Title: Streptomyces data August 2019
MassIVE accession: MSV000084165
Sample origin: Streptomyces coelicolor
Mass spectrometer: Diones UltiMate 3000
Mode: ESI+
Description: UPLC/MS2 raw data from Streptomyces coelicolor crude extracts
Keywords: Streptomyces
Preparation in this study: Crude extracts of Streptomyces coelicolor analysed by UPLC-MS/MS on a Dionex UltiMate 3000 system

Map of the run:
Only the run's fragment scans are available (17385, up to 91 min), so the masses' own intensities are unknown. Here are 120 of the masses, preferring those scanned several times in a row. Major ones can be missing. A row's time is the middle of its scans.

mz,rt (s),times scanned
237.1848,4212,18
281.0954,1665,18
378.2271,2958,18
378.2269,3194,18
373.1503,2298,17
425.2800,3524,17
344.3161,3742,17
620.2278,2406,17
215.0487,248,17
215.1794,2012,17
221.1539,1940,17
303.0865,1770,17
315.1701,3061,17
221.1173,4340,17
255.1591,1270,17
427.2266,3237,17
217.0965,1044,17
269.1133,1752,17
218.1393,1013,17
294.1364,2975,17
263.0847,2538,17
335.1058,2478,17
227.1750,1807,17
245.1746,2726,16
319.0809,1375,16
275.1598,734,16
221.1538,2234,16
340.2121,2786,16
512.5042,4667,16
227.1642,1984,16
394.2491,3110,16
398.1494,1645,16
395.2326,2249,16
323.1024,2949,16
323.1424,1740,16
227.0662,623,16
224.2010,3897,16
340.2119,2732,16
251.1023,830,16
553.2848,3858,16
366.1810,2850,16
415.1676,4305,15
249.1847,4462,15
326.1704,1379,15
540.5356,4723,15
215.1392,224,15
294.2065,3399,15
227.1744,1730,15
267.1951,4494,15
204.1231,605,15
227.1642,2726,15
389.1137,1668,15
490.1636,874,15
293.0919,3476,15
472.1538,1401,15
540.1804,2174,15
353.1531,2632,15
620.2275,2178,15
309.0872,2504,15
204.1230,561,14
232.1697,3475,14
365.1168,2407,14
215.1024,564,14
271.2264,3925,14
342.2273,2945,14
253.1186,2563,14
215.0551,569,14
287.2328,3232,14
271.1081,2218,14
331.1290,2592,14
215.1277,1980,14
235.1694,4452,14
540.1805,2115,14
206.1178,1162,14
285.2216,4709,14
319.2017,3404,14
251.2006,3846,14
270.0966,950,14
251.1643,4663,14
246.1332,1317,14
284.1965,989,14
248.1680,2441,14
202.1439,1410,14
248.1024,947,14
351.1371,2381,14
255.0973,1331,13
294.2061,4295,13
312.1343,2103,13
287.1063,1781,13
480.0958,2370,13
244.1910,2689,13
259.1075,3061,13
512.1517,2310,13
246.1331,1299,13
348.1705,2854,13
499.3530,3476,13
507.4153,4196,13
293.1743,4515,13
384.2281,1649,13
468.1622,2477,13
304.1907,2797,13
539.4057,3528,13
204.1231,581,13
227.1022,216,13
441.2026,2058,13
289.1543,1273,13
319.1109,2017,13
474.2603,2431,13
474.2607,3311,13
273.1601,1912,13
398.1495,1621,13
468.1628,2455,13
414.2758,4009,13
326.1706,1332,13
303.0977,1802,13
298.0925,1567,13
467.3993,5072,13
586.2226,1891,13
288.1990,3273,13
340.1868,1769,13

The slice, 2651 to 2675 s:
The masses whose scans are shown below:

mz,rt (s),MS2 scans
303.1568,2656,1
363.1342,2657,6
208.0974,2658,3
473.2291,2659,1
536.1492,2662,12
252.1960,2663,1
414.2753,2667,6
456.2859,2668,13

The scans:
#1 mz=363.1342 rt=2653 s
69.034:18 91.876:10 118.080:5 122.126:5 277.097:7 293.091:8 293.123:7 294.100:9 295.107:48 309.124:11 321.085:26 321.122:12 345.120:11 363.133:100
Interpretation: C21H19N2O4+; most likely C21H18N2O4 as [M+H]+. No structure assigned. (p = 0.79).
Assigned peaks:
- m/z 363.133 C21H19N2O4+ (precursor)
- m/z 321.122 C19H17N2O3+ (loss of C2H2O)
- m/z 321.085 C18H13N2O4+ (loss of C3H6)
- m/z 309.124 C18H17N2O3+ (loss of C3H2O)
- m/z 295.107 C17H15N2O3+ (loss of C4H4O)
- m/z 293.091 C17H13N2O3+ (loss of C4H6O)
- m/z 277.097 C17H13N2O2+ (loss of C4H6O2)
- m/z 69.034 C4H5O+

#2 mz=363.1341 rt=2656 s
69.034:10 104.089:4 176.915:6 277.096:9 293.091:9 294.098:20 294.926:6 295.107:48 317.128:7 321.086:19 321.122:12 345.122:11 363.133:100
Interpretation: C21H19N2O4+; most likely C21H18N2O4 as [M+H]+. No structure assigned. (p = 0.78).
Assigned peaks:
- m/z 363.133 C21H19N2O4+ (precursor)
- m/z 345.122 C21H17N2O3+ (loss of H2O)
- m/z 321.122 C19H17N2O3+ (loss of C2H2O)
- m/z 321.086 C18H13N2O4+ (loss of C3H6)
- m/z 317.128 C20H17N2O2+ (loss of CH2O2)
- m/z 295.107 C17H15N2O3+ (loss of C4H4O)
- m/z 293.091 C17H13N2O3+ (loss of C4H6O)
- m/z 277.096 C17H13N2O2+ (loss of C4H6O2)
- m/z 69.034 C4H5O+

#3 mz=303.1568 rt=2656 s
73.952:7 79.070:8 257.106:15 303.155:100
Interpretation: Composition C16H24NaO4+; not identified further. Another ion of the same compound would help confirm this.

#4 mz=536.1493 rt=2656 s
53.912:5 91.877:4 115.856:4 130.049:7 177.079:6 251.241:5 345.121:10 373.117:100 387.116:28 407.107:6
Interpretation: Best ion formula, uncertain: C27H26N3O7S+. (p = 0.68).
Assigned peaks:
- m/z 407.107 C22H19N2O4S+
- m/z 373.117 C22H17N2O4+
- m/z 345.121 C21H17N2O3+
- m/z 130.049 C5H8NO3+

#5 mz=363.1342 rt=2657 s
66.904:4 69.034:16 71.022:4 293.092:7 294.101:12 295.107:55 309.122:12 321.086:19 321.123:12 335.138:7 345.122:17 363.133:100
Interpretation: Best ion formula, uncertain: C21H19N2O4+. (p = 0.69).
Assigned peaks:
- m/z 363.133 C21H19N2O4+ (precursor)
- m/z 345.122 C21H17N2O3+ (loss of H2O)
- m/z 335.138 C20H19N2O3+ (loss of CO)
- m/z 321.123 C19H17N2O3+ (loss of C2H2O)
- m/z 321.086 C18H13N2O4+ (loss of C3H6)
- m/z 309.122 C18H17N2O3+ (loss of C3H2O)
- m/z 295.107 C17H15N2O3+ (loss of C4H4O)
- m/z 293.092 C17H13N2O3+ (loss of C4H6O)
- m/z 69.034 C4H5O+

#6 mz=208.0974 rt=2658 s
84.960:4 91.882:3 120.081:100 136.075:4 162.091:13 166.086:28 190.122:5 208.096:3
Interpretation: [M+H]+ of C11H13NO3; best candidate, uncertain: N-acetylphenylalanine, CC(=O)NC(Cc1ccccc1)C(=O)O. (p = 0.61).
Candidates for C11H13NO3 [M+H]+, with the chance of each:
- N-acetylphenylalanine, CC(=O)NC(Cc1ccccc1)C(=O)O (0.61)
- none of these (0.39)
Assigned peaks:
- m/z 208.096 C11H14NO3+ (precursor)
- m/z 166.086 C9H12NO2+ (loss of C2H2O)
- m/z 162.091 C10H12NO+ (loss of CH2O2)
- m/z 136.075 C8H10NO+ (loss of C3H4O2)
- m/z 120.081 C8H10N+ (loss of C3H4O3)

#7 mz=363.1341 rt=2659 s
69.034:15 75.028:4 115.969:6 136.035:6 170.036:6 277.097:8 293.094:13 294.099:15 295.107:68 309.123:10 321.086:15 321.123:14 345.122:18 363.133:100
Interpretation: C21H19N2O4+; most likely C21H18N2O4 as [M+H]+. No structure assigned. (p = 0.79).
Assigned peaks:
- m/z 363.133 C21H19N2O4+ (precursor)
- m/z 345.122 C21H17N2O3+ (loss of H2O)
- m/z 321.123 C19H17N2O3+ (loss of C2H2O)
- m/z 321.086 C18H13N2O4+ (loss of C3H6)
- m/z 309.123 C18H17N2O3+ (loss of C3H2O)
- m/z 295.107 C17H15N2O3+ (loss of C4H4O)
- m/z 293.094 C17H13N2O3+ (loss of C4H6O)
- m/z 277.097 C17H13N2O2+ (loss of C4H6O2)
- m/z 69.034 C4H5O+

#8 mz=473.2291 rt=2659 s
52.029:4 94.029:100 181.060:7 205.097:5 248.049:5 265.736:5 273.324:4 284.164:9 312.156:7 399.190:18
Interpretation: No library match. Tentative formulas, best first: C25H33N2O7+, score 0.11.

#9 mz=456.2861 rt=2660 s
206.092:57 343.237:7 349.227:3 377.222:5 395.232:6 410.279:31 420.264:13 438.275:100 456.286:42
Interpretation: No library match. Tentative formulas, best first: C26H38N3O4+, score 0.82. If right, neutral C26H37N3O4, [M+H]+. Under C26H38N3O4+: assigned product ions: 438.275 C26H36N3O3+, 420.264 C26H34N3O2+, 410.279 C25H36N3O2+, 395.232 C24H31N2O3+, 377.222 C24H29N2O2+, 343.237 C21H31N2O2+, 206.092 C10H12N3O2+. Losses from the precursor: H2O to 438.275, 2 H2O to 420.264, CH2O2 to 410.279.

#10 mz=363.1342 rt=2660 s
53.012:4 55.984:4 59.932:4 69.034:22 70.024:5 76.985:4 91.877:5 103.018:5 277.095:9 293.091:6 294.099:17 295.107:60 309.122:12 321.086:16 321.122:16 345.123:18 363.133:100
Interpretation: C21H19N2O4+; most likely C21H18N2O4 as [M+H]+. No structure assigned. (p = 0.79).
Assigned peaks:
- m/z 363.133 C21H19N2O4+ (precursor)
- m/z 345.123 C21H17N2O3+ (loss of H2O)
- m/z 321.122 C19H17N2O3+ (loss of C2H2O)
- m/z 321.086 C18H13N2O4+ (loss of C3H6)
- m/z 309.122 C18H17N2O3+ (loss of C3H2O)
- m/z 295.107 C17H15N2O3+ (loss of C4H4O)
- m/z 293.091 C17H13N2O3+ (loss of C4H6O)
- m/z 277.095 C17H13N2O2+ (loss of C4H6O2)
- m/z 69.034 C4H5O+
- m/z 53.012 C2HN2+

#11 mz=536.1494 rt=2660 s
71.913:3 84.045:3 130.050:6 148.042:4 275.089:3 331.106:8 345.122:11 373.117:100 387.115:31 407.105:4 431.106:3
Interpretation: Best ion formula, uncertain: C27H26N3O7S+. (p = 0.68).
Assigned peaks:
- m/z 407.105 C22H19N2O4S+
- m/z 373.117 C22H17N2O4+
- m/z 345.122 C21H17N2O3+
- m/z 331.106 C20H15N2O3+
- m/z 130.050 C5H8NO3+

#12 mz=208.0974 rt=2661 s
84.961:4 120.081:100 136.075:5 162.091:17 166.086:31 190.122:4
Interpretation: [M+H]+ of C11H13NO3; best candidate, uncertain: N-acetylphenylalanine, CC(=O)NC(Cc1ccccc1)C(=O)O. (p = 0.61).
Candidates for C11H13NO3 [M+H]+, with the chance of each:
- N-acetylphenylalanine, CC(=O)NC(Cc1ccccc1)C(=O)O (0.61)
- none of these (0.39)
Assigned peaks:
- m/z 166.086 C9H12NO2+ (loss of C2H2O)
- m/z 162.091 C10H12NO+ (loss of CH2O2)
- m/z 136.075 C8H10NO+ (loss of C3H4O2)
- m/z 120.081 C8H10N+ (loss of C3H4O3)

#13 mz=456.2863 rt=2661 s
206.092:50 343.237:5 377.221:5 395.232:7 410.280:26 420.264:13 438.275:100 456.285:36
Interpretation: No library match. Tentative formulas, best first: C26H38N3O4+, score 0.82. If right, neutral C26H37N3O4, [M+H]+. Under C26H38N3O4+: fragments: 438.275 C26H36N3O3+, 420.264 C26H34N3O2+, 410.280 C25H36N3O2+, 395.232 C24H31N2O3+, 377.221 C24H29N2O2+, 343.237 C21H31N2O2+, 206.092 C10H12N3O2+. Losses from the precursor: H2O to 438.275, 2 H2O to 420.264, CH2O2 to 410.280.

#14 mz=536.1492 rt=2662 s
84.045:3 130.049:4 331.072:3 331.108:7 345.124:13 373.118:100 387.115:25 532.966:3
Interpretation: Best ion formula, uncertain: C27H26N3O7S+. (p = 0.68).
Assigned peaks:
- m/z 373.118 C22H17N2O4+

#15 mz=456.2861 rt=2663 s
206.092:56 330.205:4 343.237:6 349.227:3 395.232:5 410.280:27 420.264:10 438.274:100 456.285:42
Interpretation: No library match. Tentative formulas, best first: C26H38N3O4+, score 0.84. If right, neutral C26H37N3O4, [M+H]+. Under C26H38N3O4+: fragments: 438.274 C26H36N3O3+, 420.264 C26H34N3O2+, 410.280 C25H36N3O2+, 395.232 C24H31N2O3+, 343.237 C21H31N2O2+, 330.205 C20H28NO3+, 206.092 C10H12N3O2+. Losses from the precursor: H2O to 438.274, 2 H2O to 420.264, CH2O2 to 410.280.

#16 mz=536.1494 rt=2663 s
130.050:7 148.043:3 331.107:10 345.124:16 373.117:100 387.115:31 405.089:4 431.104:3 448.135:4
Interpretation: Best ion formula, uncertain: C27H26N3O7S+. (p = 0.68).
Assigned peaks:
- m/z 373.117 C22H17N2O4+
- m/z 331.107 C20H15N2O3+
- m/z 130.050 C5H8NO3+

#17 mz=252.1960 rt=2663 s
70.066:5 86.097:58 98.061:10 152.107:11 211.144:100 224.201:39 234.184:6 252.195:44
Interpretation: Best ion formula, uncertain: C15H26NO2+. (p = 0.82).
Assigned peaks:
- m/z 252.195 C15H26NO2+ (precursor)
- m/z 234.184 C15H24NO+ (loss of H2O)
- m/z 224.201 C14H26NO+ (loss of CO)
- m/z 152.107 C9H14NO+
- m/z 98.061 C5H8NO+
- m/z 86.097 C5H12N+
- m/z 70.066 C4H8N+

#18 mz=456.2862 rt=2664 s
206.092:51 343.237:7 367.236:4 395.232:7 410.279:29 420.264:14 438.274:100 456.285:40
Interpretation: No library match. Tentative formulas, best first: C26H38N3O4+, score 0.82. If right, neutral C26H37N3O4, [M+H]+. Under C26H38N3O4+: assigned product ions: 438.274 C26H36N3O3+, 420.264 C26H34N3O2+, 410.279 C25H36N3O2+, 395.232 C24H31N2O3+, 343.237 C21H31N2O2+, 206.092 C10H12N3O2+. Losses from the precursor: H2O to 438.274, 2 H2O to 420.264, CH2O2 to 410.279.

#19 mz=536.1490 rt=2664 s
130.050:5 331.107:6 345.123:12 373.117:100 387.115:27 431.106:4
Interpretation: Best ion formula, uncertain: C27H26N3O7S+. (p = 0.68).
Assigned peaks:
- m/z 431.106 C24H19N2O4S+
- m/z 373.117 C22H17N2O4+
- m/z 331.107 C20H15N2O3+
- m/z 130.050 C5H8NO3+

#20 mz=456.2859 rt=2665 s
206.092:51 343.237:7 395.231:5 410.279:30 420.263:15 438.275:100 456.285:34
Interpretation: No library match. Tentative formulas, best first: C26H38N3O4+, score 0.87. If right, neutral C26H37N3O4, [M+H]+. Under C26H38N3O4+: assigned ions: 438.275 C26H36N3O3+, 420.263 C26H34N3O2+, 410.279 C25H36N3O2+, 395.231 C24H31N2O3+, 343.237 C21H31N2O2+, 206.092 C10H12N3O2+. Losses from the precursor: H2O to 438.275, 2 H2O to 420.263, CH2O2 to 410.279.

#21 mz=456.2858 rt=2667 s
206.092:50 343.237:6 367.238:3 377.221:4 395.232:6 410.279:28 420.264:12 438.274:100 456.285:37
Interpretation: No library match. Tentative formulas, best first: C26H38N3O4+, score 0.85. If right, neutral C26H37N3O4, [M+H]+. Under C26H38N3O4+: fragments: 438.274 C26H36N3O3+, 420.264 C26H34N3O2+, 410.279 C25H36N3O2+, 395.232 C24H31N2O3+, 343.237 C21H31N2O2+, 206.092 C10H12N3O2+. Losses from the precursor: H2O to 438.274, 2 H2O to 420.264, CH2O2 to 410.279.

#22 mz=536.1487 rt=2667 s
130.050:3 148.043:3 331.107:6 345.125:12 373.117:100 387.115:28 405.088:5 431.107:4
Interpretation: Best ion formula, uncertain: C27H26N3O7S+. (p = 0.68).
Assigned peaks:
- m/z 373.117 C22H17N2O4+
- m/z 331.107 C20H15N2O3+

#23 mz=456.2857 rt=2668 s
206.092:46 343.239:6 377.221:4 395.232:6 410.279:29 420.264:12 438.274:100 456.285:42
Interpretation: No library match. Tentative formulas, best first: C26H38N3O4+, score 0.86. If right, neutral C26H37N3O4, [M+H]+. Under C26H38N3O4+: assigned product ions: 438.274 C26H36N3O3+, 420.264 C26H34N3O2+, 410.279 C25H36N3O2+, 395.232 C24H31N2O3+, 343.239 C21H31N2O2+, 206.092 C10H12N3O2+. Losses from the precursor: H2O to 438.274, 2 H2O to 420.264, CH2O2 to 410.279.

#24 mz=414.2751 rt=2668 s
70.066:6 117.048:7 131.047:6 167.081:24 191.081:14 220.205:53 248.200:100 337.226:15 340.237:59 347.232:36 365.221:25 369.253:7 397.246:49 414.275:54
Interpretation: Composition C24H36N3O3+; not identified further. (p = 1.00).
Assigned peaks:
- m/z 414.275 C24H36N3O3+ (precursor)
- m/z 397.246 C24H33N2O3+ (loss of NH3)
- m/z 369.253 C23H33N2O2+ (loss of CH3NO)
- m/z 365.221 C23H29N2O2+
- m/z 347.232 C20H31N2O3+ (loss of C4H5N)
- m/z 340.237 C21H30N3O+ (loss of C3H6O2)
- m/z 337.226 C22H29N2O+ (loss of C2H7NO2)
- m/z 248.200 C16H26NO+
- m/z 220.205 C15H26N+
- m/z 191.081 C10H11N2O2+
- m/z 167.081 C8H11N2O2+
- m/z 70.066 C4H8N+

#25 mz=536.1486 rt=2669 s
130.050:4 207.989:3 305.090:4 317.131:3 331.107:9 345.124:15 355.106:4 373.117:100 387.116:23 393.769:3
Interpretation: Best ion formula, uncertain: C27H26N3O7S+. (p = 0.68).
Assigned peaks:
- m/z 373.117 C22H17N2O4+
- m/z 331.107 C20H15N2O3+
- m/z 305.090 C18H13N2O3+

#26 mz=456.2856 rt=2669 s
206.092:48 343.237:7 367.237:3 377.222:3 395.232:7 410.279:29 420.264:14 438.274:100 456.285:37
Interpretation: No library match. Tentative formulas, best first: C26H38N3O4+, score 0.82; C22H44NNaO5P+, score 0.08. If right, neutral C26H37N3O4, [M+H]+. Under C26H38N3O4+: fragments: 438.274 C26H36N3O3+, 420.264 C26H34N3O2+, 410.279 C25H36N3O2+, 395.232 C24H31N2O3+, 343.237 C21H31N2O2+, 206.092 C10H12N3O2+. Losses from the precursor: H2O to 438.274, 2 H2O to 420.264, CH2O2 to 410.279.

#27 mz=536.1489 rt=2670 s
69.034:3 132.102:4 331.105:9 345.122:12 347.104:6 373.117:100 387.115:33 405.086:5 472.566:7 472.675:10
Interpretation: Best ion formula, uncertain: C27H26N3O7S+. (p = 0.68).
Assigned peaks:
- m/z 373.117 C22H17N2O4+
- m/z 345.122 C21H17N2O3+
- m/z 331.105 C20H15N2O3+

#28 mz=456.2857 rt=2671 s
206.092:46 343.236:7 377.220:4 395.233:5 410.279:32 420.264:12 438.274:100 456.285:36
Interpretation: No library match. Tentative formulas, best first: C26H38N3O4+, score 0.84. If right, neutral C26H37N3O4, [M+H]+. Under C26H38N3O4+: assigned ions: 438.274 C26H36N3O3+, 420.264 C26H34N3O2+, 410.279 C25H36N3O2+, 395.233 C24H31N2O3+, 343.236 C21H31N2O2+, 206.092 C10H12N3O2+. Losses from the precursor: H2O to 438.274, 2 H2O to 420.264, CH2O2 to 410.279.

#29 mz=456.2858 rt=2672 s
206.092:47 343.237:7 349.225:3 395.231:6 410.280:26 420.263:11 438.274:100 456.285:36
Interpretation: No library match. Tentative formulas, best first: C26H38N3O4+, score 0.89. If right, neutral C26H37N3O4, [M+H]+. Under C26H38N3O4+: assigned product ions: 438.274 C26H36N3O3+, 420.263 C26H34N3O2+, 410.280 C25H36N3O2+, 395.231 C24H31N2O3+, 343.237 C21H31N2O2+, 206.092 C10H12N3O2+. Losses from the precursor: H2O to 438.274, 2 H2O to 420.263, CH2O2 to 410.280.

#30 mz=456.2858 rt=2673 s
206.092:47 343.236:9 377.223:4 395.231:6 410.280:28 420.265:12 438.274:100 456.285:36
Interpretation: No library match. Tentative formulas, best first: C26H38N3O4+, score 0.83. If right, neutral C26H37N3O4, [M+H]+. Under C26H38N3O4+: assigned product ions: 438.274 C26H36N3O3+, 420.265 C26H34N3O2+, 410.280 C25H36N3O2+, 395.231 C24H31N2O3+, 343.236 C21H31N2O2+, 206.092 C10H12N3O2+. Losses from the precursor: H2O to 438.274, 2 H2O to 420.265, CH2O2 to 410.280.

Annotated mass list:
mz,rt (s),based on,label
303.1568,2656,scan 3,probably C16H24NaO4+
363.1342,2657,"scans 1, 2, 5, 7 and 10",probably C21H18N2O4 [M+H]+
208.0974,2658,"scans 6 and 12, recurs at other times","tentatively N-acetylphenylalanine, C11H13NO3 [M+H]+ (perhaps background, or a peak's tail)"
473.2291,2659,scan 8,unknown
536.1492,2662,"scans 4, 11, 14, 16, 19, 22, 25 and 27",tentatively C27H26N3O7S+
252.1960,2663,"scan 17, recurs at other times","tentatively C15H26NO2+ (perhaps background, or a peak's tail)"
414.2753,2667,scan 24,C24H36N3O3+
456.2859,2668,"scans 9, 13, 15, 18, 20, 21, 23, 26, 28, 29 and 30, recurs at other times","unknown (perhaps background, or a peak's tail)"